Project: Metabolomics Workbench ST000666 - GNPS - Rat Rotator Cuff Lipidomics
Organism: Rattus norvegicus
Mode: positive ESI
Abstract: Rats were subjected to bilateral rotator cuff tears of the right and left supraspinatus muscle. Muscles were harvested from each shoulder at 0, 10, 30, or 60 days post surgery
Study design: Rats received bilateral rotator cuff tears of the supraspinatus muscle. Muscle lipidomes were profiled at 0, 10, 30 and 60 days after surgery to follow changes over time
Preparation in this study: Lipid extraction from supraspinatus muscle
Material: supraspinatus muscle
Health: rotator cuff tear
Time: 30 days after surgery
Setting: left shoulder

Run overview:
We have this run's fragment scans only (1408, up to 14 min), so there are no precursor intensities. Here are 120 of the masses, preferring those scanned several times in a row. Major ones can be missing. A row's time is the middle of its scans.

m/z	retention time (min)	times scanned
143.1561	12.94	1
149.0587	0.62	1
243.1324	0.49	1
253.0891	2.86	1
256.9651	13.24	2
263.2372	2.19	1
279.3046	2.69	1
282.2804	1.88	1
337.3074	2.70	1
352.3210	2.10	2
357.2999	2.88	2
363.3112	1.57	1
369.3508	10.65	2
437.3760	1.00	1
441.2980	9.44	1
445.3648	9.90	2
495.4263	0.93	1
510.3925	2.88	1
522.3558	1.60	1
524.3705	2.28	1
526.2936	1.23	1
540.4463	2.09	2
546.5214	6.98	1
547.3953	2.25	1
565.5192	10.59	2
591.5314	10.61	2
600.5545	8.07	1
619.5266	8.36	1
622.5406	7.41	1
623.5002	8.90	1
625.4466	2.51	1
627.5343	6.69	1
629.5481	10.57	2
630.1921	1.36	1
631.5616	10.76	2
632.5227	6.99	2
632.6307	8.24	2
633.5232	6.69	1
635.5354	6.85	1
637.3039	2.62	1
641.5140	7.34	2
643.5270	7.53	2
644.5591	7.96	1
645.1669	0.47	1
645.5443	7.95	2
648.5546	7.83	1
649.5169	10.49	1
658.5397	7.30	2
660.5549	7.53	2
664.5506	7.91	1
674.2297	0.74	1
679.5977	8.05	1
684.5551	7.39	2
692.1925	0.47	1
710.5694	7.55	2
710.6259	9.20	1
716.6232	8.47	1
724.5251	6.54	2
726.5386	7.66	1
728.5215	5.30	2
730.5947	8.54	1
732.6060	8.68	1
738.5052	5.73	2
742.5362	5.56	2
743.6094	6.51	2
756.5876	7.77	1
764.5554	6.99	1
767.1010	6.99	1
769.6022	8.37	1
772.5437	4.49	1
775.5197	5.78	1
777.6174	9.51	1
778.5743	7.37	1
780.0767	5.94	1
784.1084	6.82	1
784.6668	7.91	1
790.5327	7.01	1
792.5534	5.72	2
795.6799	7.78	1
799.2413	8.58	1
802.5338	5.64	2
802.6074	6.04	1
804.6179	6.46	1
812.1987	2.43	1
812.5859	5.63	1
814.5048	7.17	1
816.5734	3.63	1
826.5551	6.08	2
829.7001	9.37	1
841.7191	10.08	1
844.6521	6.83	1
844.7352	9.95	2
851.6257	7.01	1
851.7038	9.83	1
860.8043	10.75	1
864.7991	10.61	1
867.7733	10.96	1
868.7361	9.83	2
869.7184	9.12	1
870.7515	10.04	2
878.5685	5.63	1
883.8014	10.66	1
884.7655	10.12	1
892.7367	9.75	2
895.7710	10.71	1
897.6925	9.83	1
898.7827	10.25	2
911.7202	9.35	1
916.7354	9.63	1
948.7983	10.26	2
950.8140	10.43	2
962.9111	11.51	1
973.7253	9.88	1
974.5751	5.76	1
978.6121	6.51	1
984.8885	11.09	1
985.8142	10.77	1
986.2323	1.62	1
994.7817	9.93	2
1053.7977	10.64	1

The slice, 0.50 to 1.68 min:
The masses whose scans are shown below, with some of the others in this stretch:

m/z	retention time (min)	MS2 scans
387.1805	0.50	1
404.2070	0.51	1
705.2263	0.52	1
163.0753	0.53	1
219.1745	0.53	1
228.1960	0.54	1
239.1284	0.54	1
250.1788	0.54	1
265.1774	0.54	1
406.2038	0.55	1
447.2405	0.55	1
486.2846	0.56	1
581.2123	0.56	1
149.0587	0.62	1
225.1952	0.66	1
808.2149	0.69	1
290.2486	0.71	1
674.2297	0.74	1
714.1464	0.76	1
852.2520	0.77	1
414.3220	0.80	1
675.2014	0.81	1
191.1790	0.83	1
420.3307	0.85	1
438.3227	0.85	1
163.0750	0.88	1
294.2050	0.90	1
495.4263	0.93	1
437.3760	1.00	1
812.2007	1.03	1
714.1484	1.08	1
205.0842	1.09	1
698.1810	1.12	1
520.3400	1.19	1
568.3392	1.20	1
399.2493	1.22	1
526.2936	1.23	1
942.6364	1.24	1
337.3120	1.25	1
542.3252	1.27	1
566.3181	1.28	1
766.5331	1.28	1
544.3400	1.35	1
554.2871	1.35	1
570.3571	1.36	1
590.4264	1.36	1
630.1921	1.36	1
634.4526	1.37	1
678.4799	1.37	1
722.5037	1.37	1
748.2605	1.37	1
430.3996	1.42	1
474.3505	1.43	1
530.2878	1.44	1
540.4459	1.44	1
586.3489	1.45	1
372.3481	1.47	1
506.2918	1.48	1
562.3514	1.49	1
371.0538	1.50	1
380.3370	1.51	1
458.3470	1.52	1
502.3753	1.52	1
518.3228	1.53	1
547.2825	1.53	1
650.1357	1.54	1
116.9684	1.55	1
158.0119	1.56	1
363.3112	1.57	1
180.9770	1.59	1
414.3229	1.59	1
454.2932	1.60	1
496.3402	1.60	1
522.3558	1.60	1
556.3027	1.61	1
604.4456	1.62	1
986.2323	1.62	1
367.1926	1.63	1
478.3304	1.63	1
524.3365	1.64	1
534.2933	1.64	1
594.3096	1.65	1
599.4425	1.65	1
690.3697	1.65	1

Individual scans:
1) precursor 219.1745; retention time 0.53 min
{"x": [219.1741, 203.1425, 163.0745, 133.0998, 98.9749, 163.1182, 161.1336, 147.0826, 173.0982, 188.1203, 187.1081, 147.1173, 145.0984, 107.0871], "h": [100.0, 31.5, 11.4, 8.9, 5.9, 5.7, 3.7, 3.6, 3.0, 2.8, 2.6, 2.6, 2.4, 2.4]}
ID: Fragments with one fitting formula: 161.1336 C12H17+, 147.1173 C11H15+.

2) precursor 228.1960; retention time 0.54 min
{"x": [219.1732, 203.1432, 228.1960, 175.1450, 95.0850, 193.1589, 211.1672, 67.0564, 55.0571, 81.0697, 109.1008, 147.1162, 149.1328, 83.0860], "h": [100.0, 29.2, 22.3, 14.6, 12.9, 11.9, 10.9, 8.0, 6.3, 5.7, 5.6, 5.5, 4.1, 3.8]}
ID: Ion formula probably C13H26NO2+. Some main peaks are unassigned, so the spectrum may be mixed.

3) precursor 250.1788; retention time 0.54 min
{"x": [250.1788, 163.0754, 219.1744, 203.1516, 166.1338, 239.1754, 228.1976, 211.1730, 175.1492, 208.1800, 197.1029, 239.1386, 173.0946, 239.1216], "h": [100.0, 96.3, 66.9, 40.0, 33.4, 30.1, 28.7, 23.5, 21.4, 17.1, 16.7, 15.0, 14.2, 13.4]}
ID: Ion formula probably C15H24NO2+.

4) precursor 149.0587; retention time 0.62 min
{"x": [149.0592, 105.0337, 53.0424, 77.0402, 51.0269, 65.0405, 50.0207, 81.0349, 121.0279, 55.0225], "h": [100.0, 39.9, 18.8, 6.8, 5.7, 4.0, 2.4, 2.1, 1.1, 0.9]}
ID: Tentatively 2-Hydroxyethyl benzoate, O=C(OCCO)c1ccccc1 (C9H10O3, [M+H-H2O]+).
Ranked candidates: 2-Hydroxyethyl benzoate, O=C(OCCO)c1ccccc1 as [M+H-H2O]+ 0.54; Vinyl benzoate, C=COC(=O)c1ccccc1 as [M+H]+ 0.08; none of these 0.38
Peaks: m/z 149.0592 C9H9O2+ precursor; m/z 105.0337 C7H5O+

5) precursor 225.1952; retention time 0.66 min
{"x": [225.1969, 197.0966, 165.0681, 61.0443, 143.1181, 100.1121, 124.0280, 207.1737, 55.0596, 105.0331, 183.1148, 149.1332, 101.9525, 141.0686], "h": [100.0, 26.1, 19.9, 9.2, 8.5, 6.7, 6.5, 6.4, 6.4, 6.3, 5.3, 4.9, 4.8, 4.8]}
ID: Fragments with one fitting formula: 149.1332 C11H17+, 100.1121 C6H14N+.

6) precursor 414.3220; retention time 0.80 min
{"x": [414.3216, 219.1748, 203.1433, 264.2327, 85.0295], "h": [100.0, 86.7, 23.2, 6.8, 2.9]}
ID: Candidate ion formulas, none certain: C23H44NO5+, score 0.58. Top candidate: [M+H]+ of C23H43NO5. If C23H44NO5+: fragments: 264.2327 C17H30NO+, 219.1748 C15H23O+, 203.1433 C14H19O+.

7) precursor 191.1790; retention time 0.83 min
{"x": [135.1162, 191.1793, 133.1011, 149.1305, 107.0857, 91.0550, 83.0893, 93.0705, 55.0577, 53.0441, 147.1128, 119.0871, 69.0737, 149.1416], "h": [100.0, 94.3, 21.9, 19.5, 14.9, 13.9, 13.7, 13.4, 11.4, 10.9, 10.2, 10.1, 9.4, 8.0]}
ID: Ion formula C14H23+; adduct and structure open. A better scan would help confirm this.
Peaks: m/z 191.1793 C14H23+ precursor; m/z 135.1162 C10H15+; m/z 133.1011 C10H13+; m/z 107.0857 C8H11+; m/z 93.0705 C7H9+; m/z 91.0550 C7H7+

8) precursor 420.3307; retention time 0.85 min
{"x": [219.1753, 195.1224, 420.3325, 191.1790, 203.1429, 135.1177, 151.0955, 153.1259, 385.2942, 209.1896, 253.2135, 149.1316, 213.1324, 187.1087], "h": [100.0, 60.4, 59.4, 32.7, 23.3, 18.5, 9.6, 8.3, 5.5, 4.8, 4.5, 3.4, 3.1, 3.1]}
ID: C22H46NO6+; most likely C22H42O6 as [M+NH4]+. No structure assigned. A better scan would help confirm this.
Peaks: m/z 420.3325 C22H46NO6+ precursor; m/z 385.2942 C22H41O5+; m/z 219.1753 C15H23O+; m/z 209.1896 C14H25O+; m/z 203.1429 C14H19O+; m/z 195.1224 C8H19O5+; m/z 191.1790 C14H23+; m/z 135.1177 C10H15+

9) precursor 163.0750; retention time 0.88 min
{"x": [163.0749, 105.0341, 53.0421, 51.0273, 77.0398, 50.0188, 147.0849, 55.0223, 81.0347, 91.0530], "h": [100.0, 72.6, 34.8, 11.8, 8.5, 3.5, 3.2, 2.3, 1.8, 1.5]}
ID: Ion formula probably C10H11O2+. May be an in-source fragment.
Peaks: m/z 163.0749 C10H11O2+ precursor; m/z 105.0341 C7H5O+

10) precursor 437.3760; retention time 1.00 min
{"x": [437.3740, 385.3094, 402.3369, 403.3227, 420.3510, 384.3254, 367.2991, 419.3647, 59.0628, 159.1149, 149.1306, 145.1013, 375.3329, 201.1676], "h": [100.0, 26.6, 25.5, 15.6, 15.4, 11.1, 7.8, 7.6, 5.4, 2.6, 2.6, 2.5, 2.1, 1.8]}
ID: Ion formula probably C26H49N2O3+. A better scan would help confirm this.

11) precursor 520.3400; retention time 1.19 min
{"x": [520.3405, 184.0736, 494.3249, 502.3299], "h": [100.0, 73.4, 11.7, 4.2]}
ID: Probably LPC 18:2, C26H50NO7P, as [M+H]+.
Peaks: m/z 520.3405 C26H51NO7P+ precursor; m/z 502.3299 C26H49NO6P+; m/z 494.3249 C24H49NO7P+; m/z 184.0736 C5H15NO4P+

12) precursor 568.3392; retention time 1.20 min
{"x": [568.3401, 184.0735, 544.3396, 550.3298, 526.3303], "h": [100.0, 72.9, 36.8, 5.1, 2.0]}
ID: A weak lead: LPC 22:6, C30H50NO7P, [M+H]+.
Peaks: m/z 568.3401 C30H51NO7P+ precursor; m/z 550.3298 C30H49NO6P+; m/z 184.0735 C5H15NO4P+

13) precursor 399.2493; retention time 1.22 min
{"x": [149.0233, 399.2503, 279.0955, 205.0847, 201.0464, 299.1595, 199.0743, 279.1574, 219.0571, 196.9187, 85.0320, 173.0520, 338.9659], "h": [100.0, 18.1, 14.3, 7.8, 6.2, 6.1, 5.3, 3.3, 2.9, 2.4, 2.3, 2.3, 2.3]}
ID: C23H36NaO4+; most likely C23H36O4 as [M+Na]+. No structure assigned.
Ranked candidates for C23H36O4 [M+Na]+: 1-O-heptyl 4-O-octyl benzene-1,4-dicarboxylate, CCCCCCCCOC(=O)c1ccc(C(=O)OCCCCCCC)cc1 0.09; 4-O-(2-ethylhexyl) 1-O-heptyl benzene-1,4-dicarboxylate, CCCCCCCOC(=O)c1ccc(C(=O)OCC(CC)CCCC)cc1 0.07; 1-O-hexyl 4-O-nonyl benzene-1,4-dicarboxylate, CCCCCCCCCOC(=O)c1ccc(C(=O)OCCCCCC)cc1 0.05; none of these 0.79
Peaks: m/z 399.2503 C23H36NaO4+ precursor; m/z 205.0847 C10H14NaO3+; m/z 149.0233 C8H5O3+

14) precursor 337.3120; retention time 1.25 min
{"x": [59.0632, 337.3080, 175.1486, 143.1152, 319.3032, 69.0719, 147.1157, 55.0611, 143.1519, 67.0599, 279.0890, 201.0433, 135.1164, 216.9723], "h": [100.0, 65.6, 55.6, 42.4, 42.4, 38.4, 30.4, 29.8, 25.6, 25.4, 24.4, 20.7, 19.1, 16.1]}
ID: Losses from the precursor: H2O to 319.3032. Fragments with one fitting formula: 135.1164 C10H15+.

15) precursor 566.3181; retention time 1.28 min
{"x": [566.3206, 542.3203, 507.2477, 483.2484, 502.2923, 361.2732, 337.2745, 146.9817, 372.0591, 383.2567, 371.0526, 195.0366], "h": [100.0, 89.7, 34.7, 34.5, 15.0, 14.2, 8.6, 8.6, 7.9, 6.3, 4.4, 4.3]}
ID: Ion formula C28H50NNaO7P+; adduct and structure open.
Peaks: m/z 566.3206 C28H50NNaO7P+ precursor; m/z 507.2477 C25H41NaO7P+; m/z 337.2745 C21H37O3+; m/z 146.9817 C2H5NaO4P+

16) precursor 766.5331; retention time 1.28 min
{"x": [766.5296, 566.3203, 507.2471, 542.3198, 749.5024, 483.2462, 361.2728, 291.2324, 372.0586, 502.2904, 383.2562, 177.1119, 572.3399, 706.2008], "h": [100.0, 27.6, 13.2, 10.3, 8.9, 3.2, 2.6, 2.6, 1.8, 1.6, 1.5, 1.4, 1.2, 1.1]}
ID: Ion formula probably C39H76NO13+. A better scan would help confirm this.
Peaks: m/z 766.5296 C39H76NO13+ precursor; m/z 749.5024 C39H73O13+; m/z 566.3203 C26H48NO12+; m/z 542.3198 C24H48NO12+; m/z 483.2462 C21H39O12+; m/z 383.2562 C25H35O3+; m/z 361.2728 C23H37O3+; m/z 291.2324 C19H31O2+; m/z 177.1119 C8H17O4+

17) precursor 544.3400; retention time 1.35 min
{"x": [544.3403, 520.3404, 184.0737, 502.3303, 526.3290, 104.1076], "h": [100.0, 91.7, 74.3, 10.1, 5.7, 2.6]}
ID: lysophosphatidylcholine; LPC 20:4; C28H50NO7P; [M+H]+.
Peaks: m/z 544.3403 C28H51NO7P+ precursor; m/z 526.3290 C28H49NO6P+; m/z 502.3303 C26H49NO6P+; m/z 184.0737 C5H15NO4P+

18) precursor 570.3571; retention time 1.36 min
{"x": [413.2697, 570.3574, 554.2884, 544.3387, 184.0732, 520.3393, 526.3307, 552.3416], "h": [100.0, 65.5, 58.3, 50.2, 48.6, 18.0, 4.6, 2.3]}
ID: Ion formula probably C30H53NO7P+. A better scan would help confirm this.
Peaks: m/z 570.3574 C30H53NO7P+ precursor; m/z 544.3387 C28H51NO7P+; m/z 526.3307 C28H49NO6P+; m/z 520.3393 C26H51NO7P+; m/z 413.2697 C22H40NO4P+•; m/z 184.0732 C5H15NO4P+

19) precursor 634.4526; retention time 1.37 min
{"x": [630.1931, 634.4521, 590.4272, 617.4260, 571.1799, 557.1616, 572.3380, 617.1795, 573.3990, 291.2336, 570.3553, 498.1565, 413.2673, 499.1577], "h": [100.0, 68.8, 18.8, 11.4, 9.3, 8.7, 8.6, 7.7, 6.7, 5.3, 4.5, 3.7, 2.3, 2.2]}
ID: Ion formula C33H64NO10+; adduct and structure open. A better scan would help confirm this. Some main peaks are unassigned, so the spectrum may be mixed.

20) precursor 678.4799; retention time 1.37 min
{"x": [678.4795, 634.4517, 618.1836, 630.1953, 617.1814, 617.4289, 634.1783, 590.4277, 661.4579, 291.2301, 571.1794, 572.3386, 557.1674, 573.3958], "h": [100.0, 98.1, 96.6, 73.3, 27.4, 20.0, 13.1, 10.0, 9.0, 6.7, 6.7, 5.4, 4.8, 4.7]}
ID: Ion formula probably C35H68NO11+. A better scan would help confirm this.

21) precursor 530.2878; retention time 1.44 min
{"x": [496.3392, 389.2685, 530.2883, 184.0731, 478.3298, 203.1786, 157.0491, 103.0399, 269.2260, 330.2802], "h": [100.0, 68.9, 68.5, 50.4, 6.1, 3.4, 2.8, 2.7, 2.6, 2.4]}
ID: Ion formula probably C26H45NO8P+. A better scan would help confirm this.
Peaks: m/z 530.2883 C26H45NO8P+ precursor; m/z 389.2685 C24H37O4+; m/z 184.0731 C5H15NO4P+

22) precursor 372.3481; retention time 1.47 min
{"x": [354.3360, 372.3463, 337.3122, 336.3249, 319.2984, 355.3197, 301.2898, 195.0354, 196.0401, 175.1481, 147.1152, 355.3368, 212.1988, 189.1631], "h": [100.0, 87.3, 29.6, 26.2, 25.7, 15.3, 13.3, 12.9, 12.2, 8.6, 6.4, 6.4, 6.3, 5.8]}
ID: C22H46NO3+; most likely C22H45NO3 as [M+H]+. No structure assigned.
Peaks: m/z 372.3463 C22H46NO3+ precursor; m/z 355.3197 C22H43O3+; m/z 354.3360 C22H44NO2+; m/z 337.3122 C22H41O2+; m/z 336.3249 C22H42NO+; m/z 319.2984 C22H39O+; m/z 301.2898 C22H37+; m/z 189.1631 C14H21+; m/z 175.1481 C13H19+

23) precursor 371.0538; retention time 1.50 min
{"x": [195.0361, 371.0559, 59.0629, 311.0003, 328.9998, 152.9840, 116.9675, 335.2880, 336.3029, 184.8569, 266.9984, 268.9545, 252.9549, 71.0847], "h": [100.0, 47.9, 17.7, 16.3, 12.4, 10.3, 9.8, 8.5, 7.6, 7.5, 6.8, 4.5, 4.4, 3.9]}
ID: Likely metal adduct ion. A better scan would help confirm this.

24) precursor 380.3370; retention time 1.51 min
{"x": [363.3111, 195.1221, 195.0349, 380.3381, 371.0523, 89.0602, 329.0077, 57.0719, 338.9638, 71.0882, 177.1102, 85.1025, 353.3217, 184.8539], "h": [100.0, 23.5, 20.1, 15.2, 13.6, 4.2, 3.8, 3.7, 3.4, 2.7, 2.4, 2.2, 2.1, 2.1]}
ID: Tentatively 3,6,9,12-Tetraoxatetracosan-1-ol, CCCCCCCCCCCCOCCOCCOCCOCCO or a related isomer (C20H42O5, [M+NH4]+). A better scan would help confirm this.
Peaks: m/z 380.3381 C20H46NO5+ precursor; m/z 363.3111 C20H43O5+; m/z 195.1221 C8H19O5+

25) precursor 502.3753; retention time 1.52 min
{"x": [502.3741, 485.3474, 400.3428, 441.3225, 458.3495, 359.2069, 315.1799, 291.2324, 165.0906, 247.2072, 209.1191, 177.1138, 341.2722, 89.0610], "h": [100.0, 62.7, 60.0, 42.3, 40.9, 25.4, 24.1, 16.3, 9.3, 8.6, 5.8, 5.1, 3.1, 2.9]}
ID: Ion formula probably C27H52NO7+. A better scan would help confirm this.
Peaks: m/z 502.3741 C27H52NO7+ precursor; m/z 485.3474 C27H49O7+; m/z 458.3495 C25H48NO6+; m/z 441.3225 C25H45O6+; m/z 400.3428 C23H46NO4+; m/z 359.2069 C18H31O7+; m/z 315.1799 C16H27O6+; m/z 247.2072 C17H27O+; m/z 165.0906 C10H13O2+

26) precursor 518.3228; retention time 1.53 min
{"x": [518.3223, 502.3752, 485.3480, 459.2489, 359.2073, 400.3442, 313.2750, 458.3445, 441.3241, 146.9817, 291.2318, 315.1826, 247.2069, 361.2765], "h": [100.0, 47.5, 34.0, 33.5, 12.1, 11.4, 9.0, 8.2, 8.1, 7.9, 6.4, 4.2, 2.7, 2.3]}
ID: Ion formula C24H50NNaO7P+; adduct and structure open.

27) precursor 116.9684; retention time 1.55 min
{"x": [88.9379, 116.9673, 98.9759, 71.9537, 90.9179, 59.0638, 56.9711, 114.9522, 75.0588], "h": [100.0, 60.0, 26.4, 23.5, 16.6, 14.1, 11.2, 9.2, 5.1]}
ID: Likely inorganic or metal-containing ion.

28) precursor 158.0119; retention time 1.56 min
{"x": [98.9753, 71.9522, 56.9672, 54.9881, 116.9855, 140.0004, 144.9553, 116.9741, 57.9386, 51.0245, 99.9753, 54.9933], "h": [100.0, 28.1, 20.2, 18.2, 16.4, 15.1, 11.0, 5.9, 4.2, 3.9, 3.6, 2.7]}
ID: Likely inorganic or metal-containing ion.

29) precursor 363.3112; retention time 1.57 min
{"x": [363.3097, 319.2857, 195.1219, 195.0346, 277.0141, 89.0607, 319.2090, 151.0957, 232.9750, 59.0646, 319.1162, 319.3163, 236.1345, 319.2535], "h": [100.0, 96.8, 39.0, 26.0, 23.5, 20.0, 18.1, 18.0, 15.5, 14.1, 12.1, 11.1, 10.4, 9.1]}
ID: Appears at about the same time as scan 24, and the two masses fit one molecule, C20H42O5, as [M+NH4]+ there and [M+H]+ here. Tentatively 3,6,9,12-Tetraoxatetracosan-1-ol, CCCCCCCCCCCCOCCOCCOCCOCCO or a related isomer (C20H42O5, [M+H]+). A better scan would help confirm this.
Ranked candidates for C20H42O5 [M+H]+: 3,6,9,12-Tetraoxatetracosan-1-ol, CCCCCCCCCCCCOCCOCCOCCOCCO 0.26; 2-[2-[2-[2-(2-methylundecoxy)ethoxy]ethoxy]ethoxy]ethanol, CCCCCCCCCC(C)COCCOCCOCCOCCO 0.04; 2-[2-[2-[2-(3-methylundecoxy)ethoxy]ethoxy]ethoxy]ethanol, CCCCCCCCC(C)CCOCCOCCOCCOCCO 0.03; 2-[2-[2-[2-(7-methylundecoxy)ethoxy]ethoxy]ethoxy]ethanol, CCCCC(C)CCCCCCOCCOCCOCCOCCO 0.03; none of these 0.64
Peaks: m/z 363.3097 C20H43O5+ precursor; m/z 319.2857 C18H39O4+; m/z 195.1219 C8H19O5+; m/z 151.0957 C6H15O4+

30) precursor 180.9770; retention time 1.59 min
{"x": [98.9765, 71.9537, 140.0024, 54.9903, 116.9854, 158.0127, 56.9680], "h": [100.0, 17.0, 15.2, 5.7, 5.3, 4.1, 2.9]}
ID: Likely inorganic or metal-containing ion.

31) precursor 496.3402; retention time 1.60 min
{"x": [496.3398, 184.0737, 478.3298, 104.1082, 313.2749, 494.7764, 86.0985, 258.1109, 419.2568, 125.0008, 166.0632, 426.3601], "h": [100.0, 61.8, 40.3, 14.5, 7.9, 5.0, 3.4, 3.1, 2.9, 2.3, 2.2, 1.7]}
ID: [M+H]+ of LPC 16:0, C24H50NO7P (rule-based lipid annotation). The spectrum gives chain length, not branching or attachment site.
Peaks: m/z 496.3398 C24H51NO7P+ precursor; m/z 478.3298 C24H49NO6P+; m/z 419.2568 C21H40O6P+; m/z 313.2749 C19H37O3+; m/z 258.1109 C8H21NO6P+; m/z 184.0737 C5H15NO4P+; m/z 104.1082 C5H14NO+

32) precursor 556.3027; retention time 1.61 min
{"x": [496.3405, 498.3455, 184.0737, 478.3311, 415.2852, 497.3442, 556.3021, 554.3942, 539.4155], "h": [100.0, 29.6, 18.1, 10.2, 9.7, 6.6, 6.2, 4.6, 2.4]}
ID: Ion formula probably C28H47NO8P+. Some main peaks are unassigned, so the spectrum may be mixed.

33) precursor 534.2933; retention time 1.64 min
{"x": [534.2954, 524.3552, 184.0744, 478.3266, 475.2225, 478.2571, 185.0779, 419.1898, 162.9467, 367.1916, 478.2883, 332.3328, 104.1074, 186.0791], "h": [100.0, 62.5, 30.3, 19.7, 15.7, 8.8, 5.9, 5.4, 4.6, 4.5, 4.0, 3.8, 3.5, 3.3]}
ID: Appears at about the same time as scan 31, and the two masses fit one molecule, C24H50NO7P, as [M+H]+ there and [M+K]+ here. So this ion is probably C24H50KNO7P+.

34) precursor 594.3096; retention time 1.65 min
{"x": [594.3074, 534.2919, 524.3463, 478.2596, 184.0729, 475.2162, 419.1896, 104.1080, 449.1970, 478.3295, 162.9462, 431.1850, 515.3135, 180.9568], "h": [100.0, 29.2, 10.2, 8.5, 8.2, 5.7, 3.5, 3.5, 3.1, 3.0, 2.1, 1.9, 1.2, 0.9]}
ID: Losses from the precursor: C2H4O2 to 534.2919. Fragments with one fitting formula: 104.1080 C5H14NO+.

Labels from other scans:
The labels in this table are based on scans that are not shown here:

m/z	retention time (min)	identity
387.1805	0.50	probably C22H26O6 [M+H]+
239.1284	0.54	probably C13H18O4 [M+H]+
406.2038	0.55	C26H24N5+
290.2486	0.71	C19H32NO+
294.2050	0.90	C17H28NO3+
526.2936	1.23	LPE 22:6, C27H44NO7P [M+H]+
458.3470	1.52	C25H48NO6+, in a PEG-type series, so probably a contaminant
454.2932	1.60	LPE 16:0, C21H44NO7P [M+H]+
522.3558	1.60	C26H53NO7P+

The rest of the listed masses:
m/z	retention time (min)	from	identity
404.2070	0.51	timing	probably [M+NH4]+ of the molecule that gives 387.1805 (C22H26O6)
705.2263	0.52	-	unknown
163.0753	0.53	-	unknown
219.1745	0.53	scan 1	unknown
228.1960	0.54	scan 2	tentatively C13H26NO2+ (the spectrum may be mixed)
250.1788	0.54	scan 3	tentatively C15H24NO2+
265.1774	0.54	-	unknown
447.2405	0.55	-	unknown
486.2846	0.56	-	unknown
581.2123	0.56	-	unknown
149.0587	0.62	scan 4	tentatively 2-Hydroxyethyl benzoate, C9H10O3 [M+H-H2O]+, usually a lab contaminant
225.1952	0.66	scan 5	unknown
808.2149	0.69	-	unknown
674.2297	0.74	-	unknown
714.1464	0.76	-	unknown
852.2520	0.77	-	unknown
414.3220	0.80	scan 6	unknown
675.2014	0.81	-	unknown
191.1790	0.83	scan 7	probably C14H23+
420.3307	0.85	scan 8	probably C22H42O6 [M+NH4]+
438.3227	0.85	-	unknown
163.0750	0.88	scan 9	tentatively C10H11O2+
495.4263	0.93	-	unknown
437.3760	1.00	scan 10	tentatively C26H49N2O3+
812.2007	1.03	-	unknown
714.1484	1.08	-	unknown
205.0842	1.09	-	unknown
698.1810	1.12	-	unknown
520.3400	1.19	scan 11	likely LPC 18:2, C26H50NO7P [M+H]+
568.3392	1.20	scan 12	tentatively LPC 22:6, C30H50NO7P [M+H]+
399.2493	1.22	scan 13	probably C23H36O4 [M+Na]+
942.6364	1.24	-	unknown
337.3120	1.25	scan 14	unknown
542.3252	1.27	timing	probably [M+Na]+ of the molecule that gives 520.3400 (likely LPC 18:2)
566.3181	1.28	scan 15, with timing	probably [M+Na]+ of the molecule that gives 544.3400 (LPC 20:4)
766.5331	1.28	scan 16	tentatively C39H76NO13+, in a PEG-type series, so probably a contaminant
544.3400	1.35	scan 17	LPC 20:4, C28H50NO7P [M+H]+
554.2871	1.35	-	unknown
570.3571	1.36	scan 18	tentatively C30H53NO7P+
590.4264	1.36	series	likely a PEG-type polymer or detergent, one of a series 44.026 Da apart in neutral mass
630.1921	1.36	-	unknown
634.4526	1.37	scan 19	probably C33H64NO10+ (the spectrum may be mixed), in a PEG-type series, so probably a contaminant
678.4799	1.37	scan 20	tentatively C35H68NO11+, in a PEG-type series, so probably a contaminant
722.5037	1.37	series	likely a PEG-type polymer or detergent, one of a series 44.026 Da apart in neutral mass
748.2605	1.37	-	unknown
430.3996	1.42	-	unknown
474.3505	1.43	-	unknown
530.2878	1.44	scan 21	tentatively C26H45NO8P+
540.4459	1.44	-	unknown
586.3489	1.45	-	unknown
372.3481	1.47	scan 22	probably C22H45NO3 [M+H]+
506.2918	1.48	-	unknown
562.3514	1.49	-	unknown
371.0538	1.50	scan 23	probably a metal adduct ion
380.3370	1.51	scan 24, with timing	probably [M+NH4]+ of the molecule that gives 363.3112 (tentatively 3,6,9,12-Tetraoxatetracosan-1-ol or an isomer), usually a lab contaminant
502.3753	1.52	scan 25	tentatively C27H52NO7+, in a PEG-type series, so probably a contaminant
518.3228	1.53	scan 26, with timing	probably [M+Na]+ of the molecule that gives 496.3402 (LPC 16:0)
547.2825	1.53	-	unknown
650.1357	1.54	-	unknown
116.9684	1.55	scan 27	probably an inorganic or metal-containing ion
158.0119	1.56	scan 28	probably an inorganic or metal-containing ion
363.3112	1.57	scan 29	tentatively 3,6,9,12-Tetraoxatetracosan-1-ol or an isomer, C20H42O5 [M+H]+, usually a lab contaminant
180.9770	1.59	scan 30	probably an inorganic or metal-containing ion
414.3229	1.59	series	likely a PEG-type polymer or detergent, one of a series 44.026 Da apart in neutral mass
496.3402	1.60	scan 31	LPC 16:0, C24H50NO7P [M+H]+
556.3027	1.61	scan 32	tentatively C28H47NO8P+ (the spectrum may be mixed)
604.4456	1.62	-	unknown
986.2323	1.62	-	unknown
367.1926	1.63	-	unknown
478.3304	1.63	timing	probably [M+H-H2O]+ of the molecule that gives 496.3402 (LPC 16:0)
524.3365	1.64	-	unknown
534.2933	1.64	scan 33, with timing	probably [M+K]+ of the molecule that gives 496.3402 (LPC 16:0)
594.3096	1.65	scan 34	unknown
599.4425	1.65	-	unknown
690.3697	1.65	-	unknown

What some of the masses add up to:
- At 0.50 min, 2 masses probably come from one molecule, C22H26O6: 387.1805 [M+H]+ and 404.2070 [M+NH4]+.
- At 1.19 min, 2 masses probably come from one molecule, likely LPC 18:2 (C26H50NO7P): 520.3400 [M+H]+ and 542.3252 [M+Na]+.
- At 1.35 min, 2 masses probably come from one molecule, LPC 20:4 (C28H50NO7P): 544.3400 [M+H]+ and 566.3181 [M+Na]+.
- At 1.57 min, 2 masses probably come from one molecule, tentatively 3,6,9,12-Tetraoxatetracosan-1-ol or an isomer (C20H42O5), usually a lab contaminant: 363.3112 [M+H]+ and 380.3370 [M+NH4]+.
- At 1.60 min, 4 masses probably come from one molecule, LPC 16:0 (C24H50NO7P): 496.3402 [M+H]+, 518.3228 [M+Na]+, 534.2933 [M+K]+ and 478.3304 [M+H-H2O]+.